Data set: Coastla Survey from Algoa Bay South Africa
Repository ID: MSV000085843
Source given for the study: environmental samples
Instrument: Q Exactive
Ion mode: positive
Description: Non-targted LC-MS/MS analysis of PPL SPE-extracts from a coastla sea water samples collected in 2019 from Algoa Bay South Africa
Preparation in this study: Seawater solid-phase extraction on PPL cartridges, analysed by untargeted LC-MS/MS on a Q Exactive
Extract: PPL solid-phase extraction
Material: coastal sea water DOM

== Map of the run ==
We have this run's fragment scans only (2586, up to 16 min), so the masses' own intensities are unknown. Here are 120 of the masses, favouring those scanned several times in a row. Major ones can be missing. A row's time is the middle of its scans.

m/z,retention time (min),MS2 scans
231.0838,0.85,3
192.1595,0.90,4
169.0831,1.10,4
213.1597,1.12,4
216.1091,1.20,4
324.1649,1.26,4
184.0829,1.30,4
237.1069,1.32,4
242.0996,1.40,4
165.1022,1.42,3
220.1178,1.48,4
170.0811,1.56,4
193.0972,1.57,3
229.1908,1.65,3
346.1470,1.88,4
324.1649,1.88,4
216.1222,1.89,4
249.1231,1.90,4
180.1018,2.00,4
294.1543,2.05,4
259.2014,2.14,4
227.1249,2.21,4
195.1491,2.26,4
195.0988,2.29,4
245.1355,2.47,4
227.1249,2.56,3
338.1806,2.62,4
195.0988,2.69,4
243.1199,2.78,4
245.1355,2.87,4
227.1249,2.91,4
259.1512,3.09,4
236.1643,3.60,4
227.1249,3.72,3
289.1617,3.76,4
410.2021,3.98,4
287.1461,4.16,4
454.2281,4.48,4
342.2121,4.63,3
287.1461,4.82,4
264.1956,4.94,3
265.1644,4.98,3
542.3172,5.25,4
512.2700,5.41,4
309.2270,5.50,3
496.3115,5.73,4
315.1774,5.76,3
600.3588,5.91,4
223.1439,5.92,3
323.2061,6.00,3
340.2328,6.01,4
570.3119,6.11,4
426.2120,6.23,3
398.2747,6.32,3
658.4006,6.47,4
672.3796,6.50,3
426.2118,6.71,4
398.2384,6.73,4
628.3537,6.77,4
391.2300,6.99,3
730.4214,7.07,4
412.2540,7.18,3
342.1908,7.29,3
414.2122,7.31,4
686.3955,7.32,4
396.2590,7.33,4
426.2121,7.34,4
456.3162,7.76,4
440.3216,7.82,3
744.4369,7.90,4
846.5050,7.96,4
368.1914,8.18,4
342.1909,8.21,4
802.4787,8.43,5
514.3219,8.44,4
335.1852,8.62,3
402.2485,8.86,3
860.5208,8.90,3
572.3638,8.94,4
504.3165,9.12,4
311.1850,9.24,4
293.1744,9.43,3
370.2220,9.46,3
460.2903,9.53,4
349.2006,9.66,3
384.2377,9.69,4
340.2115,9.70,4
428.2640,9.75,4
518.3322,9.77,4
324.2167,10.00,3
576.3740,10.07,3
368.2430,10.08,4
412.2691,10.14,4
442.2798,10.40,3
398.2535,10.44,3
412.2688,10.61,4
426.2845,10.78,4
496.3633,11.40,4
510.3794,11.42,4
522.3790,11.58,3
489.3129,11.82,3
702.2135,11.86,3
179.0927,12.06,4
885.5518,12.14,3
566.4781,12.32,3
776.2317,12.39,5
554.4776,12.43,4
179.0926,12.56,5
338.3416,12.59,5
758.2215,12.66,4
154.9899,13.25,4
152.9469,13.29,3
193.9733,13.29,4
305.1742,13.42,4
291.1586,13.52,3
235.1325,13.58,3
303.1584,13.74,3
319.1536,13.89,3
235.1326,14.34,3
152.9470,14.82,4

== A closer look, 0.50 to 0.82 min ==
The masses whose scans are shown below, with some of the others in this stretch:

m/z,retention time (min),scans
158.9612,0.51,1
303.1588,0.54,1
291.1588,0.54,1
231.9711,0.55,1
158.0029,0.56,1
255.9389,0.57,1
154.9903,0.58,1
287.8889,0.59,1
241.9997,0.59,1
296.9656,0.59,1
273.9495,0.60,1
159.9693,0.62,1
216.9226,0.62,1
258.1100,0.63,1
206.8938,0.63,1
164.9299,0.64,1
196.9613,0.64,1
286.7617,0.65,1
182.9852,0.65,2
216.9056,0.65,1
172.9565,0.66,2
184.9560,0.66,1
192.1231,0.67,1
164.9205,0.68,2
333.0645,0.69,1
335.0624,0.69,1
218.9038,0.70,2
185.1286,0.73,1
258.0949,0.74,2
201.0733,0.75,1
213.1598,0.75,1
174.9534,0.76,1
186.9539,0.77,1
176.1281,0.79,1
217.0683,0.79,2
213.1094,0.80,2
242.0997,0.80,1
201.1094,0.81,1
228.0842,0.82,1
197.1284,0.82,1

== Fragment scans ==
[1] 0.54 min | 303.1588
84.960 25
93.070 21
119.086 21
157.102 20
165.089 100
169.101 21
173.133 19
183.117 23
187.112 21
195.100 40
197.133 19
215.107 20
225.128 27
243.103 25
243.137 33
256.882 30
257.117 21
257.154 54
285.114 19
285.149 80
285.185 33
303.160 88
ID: Ion formula probably C18H23O4+. Estimated probability 0.82.
Assigned peaks:
  93.070 C7H9+
  119.086 C9H11+ (C9H12O4 lost)
  157.102 C12H13+ (C6H10O4 lost)
  169.101 C13H13+ (C5H10O4 lost)
  173.133 C13H17+ (C5H6O4 lost)
  183.117 C14H15+ (C4H8O4 lost)
  187.112 C13H15O+ (C5H8O3 lost)
  197.133 C15H17+ (C3H6O4 lost)
  215.107 C14H15O2+ (C4H8O2 lost)
  225.128 C16H17O+ (C2H6O3 lost)
  243.103 C15H15O3+ (C3H8O lost)
  257.117 C16H17O3+ (C2H6O lost)
  257.154 C17H21O2+ (CH2O2 lost)
  285.149 C18H21O3+ (H2O lost)
  303.160 C18H23O4+ precursor

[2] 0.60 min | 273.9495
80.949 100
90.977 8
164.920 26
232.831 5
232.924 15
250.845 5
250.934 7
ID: Likely inorganic or metal-containing ion. Estimated probability 0.80.

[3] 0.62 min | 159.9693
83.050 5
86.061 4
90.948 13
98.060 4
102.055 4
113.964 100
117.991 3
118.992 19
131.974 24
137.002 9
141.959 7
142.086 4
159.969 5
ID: Likely inorganic or metal-containing ion. Estimated probability 0.80.

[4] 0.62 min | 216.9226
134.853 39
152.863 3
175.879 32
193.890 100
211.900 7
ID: Likely inorganic or metal-containing ion. Estimated probability 0.80.

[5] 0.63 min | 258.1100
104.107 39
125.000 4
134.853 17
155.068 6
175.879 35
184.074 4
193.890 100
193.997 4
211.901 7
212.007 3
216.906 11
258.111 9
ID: Composition C8H21NO6P+; not identified further. Much of the strong signal is not assigned to this ion.

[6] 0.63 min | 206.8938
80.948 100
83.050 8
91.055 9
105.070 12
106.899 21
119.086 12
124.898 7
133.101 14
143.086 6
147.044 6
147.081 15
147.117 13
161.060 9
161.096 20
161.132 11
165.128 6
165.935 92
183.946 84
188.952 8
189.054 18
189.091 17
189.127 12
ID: Probably not a sample metabolite as such: salt cluster ion, CHO2Cl2Na4+. A better scan would help confirm this. Estimated probability 0.93.

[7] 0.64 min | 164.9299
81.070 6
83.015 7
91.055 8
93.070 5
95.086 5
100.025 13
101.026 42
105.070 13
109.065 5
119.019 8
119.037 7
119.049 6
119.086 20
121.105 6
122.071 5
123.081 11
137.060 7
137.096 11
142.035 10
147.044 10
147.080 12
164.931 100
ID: No confident match or formula.

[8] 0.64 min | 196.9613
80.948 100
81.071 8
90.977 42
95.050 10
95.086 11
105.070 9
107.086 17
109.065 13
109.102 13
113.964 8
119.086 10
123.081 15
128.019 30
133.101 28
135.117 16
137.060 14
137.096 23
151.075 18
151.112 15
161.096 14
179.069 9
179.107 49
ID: Likely inorganic or metal-containing ion. A better scan would help confirm this. Estimated probability 0.78.

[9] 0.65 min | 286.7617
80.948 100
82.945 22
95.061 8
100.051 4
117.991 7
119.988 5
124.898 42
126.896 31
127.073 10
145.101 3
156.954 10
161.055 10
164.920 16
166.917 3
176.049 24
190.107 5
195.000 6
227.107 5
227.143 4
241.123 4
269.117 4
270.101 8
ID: Likely inorganic or metal-containing ion. A better scan would help confirm this. Estimated probability 0.78.

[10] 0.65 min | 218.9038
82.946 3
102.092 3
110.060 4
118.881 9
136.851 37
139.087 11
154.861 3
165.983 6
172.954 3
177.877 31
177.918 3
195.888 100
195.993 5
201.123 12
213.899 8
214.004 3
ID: Likely inorganic or metal-containing ion. Estimated probability 0.80.

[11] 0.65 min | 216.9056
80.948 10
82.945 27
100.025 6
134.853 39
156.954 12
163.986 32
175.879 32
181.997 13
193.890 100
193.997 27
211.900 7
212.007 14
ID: Likely inorganic or metal-containing ion. Estimated probability 0.80.

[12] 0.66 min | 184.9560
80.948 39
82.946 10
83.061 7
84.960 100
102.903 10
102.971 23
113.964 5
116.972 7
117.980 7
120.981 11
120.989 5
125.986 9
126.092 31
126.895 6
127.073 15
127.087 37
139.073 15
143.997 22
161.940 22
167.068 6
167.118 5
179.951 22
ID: Likely inorganic or metal-containing ion. Estimated probability 0.80.

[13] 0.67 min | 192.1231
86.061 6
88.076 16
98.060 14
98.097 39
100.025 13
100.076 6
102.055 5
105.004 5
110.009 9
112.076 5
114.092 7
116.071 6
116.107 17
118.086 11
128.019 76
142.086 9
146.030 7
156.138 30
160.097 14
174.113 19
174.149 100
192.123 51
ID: Ion formula probably C8H18NO4+.

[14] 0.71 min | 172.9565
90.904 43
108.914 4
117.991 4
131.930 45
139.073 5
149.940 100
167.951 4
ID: Likely inorganic or metal-containing ion. Estimated probability 0.80.

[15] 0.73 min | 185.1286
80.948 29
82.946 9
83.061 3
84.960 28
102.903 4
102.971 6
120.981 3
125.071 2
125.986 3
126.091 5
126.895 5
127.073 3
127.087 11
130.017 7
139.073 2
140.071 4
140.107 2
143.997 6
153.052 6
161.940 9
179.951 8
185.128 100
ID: Ion formula probably C9H17N2O2+. This spectrum alone may not be enough to confirm it.

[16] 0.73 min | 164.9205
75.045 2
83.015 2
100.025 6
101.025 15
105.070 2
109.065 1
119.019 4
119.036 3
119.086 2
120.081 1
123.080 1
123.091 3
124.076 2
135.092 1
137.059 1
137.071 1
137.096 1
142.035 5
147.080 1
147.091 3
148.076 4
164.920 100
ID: Unknown.

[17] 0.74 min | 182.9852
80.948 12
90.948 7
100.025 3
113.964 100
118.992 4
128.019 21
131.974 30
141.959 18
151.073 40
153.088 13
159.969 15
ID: Likely inorganic or metal-containing ion. Estimated probability 0.80.

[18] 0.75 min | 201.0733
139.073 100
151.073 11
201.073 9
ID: Ion formula probably C7H14NaO5+. Estimated probability 0.57.
Assigned peaks:
  139.073 C6H12NaO2+ (CH2O3 lost)
  201.073 C7H14NaO5+ precursor

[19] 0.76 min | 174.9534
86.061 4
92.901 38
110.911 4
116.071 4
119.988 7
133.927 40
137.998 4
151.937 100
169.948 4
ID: Likely inorganic or metal-containing ion. Estimated probability 0.80.

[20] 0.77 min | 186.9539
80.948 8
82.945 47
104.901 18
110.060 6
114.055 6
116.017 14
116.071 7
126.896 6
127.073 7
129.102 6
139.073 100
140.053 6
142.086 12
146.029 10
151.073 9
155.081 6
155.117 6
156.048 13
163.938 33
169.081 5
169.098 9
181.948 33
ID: Likely inorganic or metal-containing ion. A better scan would help confirm this. Estimated probability 0.78.

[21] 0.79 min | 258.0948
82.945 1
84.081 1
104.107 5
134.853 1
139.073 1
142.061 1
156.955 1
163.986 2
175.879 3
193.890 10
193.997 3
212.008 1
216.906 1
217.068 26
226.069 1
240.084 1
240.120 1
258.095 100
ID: [M+Na]+ of C9H17NO6; probably Methyl 2-acetamido-2-deoxy-glucopyranoside, COC1OC(CO)C(O)C(O)C1NC(C)=O or a near isomer. Estimated probability 0.72. Class: Organooxygen compounds. This ion alone may not settle the call.
Assigned peaks:
  84.081 C5H10N+ (C4H7NaO6 lost)
  104.107 C5H14NO+ (C4H3NaO5 lost)
  217.068 C7H14NaO6+ (C2H3N lost)
  226.069 C8H13NNaO5+ (CH4O lost)
  240.084 C9H15NNaO5+ (H2O lost)
  258.095 C9H17NNaO6+ precursor

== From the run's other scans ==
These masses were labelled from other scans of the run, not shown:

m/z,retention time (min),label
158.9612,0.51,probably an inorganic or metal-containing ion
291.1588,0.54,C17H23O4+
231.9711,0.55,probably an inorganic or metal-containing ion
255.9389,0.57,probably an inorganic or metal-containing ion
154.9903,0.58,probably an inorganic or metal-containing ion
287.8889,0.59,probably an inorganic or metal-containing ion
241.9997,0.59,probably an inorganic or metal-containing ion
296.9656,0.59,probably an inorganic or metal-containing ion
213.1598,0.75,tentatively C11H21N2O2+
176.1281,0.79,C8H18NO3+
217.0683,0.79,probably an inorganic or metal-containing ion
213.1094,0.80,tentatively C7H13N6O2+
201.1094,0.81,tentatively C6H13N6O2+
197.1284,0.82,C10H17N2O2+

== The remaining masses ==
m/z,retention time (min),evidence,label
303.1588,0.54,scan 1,tentatively C18H23O4+
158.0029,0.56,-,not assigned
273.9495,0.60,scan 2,probably an inorganic or metal-containing ion
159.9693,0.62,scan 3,probably an inorganic or metal-containing ion
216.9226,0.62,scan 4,probably an inorganic or metal-containing ion
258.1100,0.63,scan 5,probably C8H21NO6P+ (the spectrum may be mixed)
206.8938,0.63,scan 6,probably a salt cluster ion
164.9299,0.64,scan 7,not assigned
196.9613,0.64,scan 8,probably an inorganic or metal-containing ion
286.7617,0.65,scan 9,probably an inorganic or metal-containing ion
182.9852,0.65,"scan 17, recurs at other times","probably an inorganic or metal-containing ion (perhaps background, or a peak's tail)"
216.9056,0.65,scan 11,probably an inorganic or metal-containing ion
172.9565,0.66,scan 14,probably an inorganic or metal-containing ion
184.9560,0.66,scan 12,probably an inorganic or metal-containing ion
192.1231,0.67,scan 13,tentatively C8H18NO4+
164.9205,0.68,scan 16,not assigned
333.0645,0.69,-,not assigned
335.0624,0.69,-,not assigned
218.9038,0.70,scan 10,probably an inorganic or metal-containing ion
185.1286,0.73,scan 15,tentatively C9H17N2O2+
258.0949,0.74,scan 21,"likely Methyl 2-acetamido-2-deoxy-glucopyranoside or an isomer, C9H17NO6 [M+Na]+"
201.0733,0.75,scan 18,tentatively C7H14NaO5+
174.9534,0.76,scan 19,probably an inorganic or metal-containing ion
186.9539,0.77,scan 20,probably an inorganic or metal-containing ion
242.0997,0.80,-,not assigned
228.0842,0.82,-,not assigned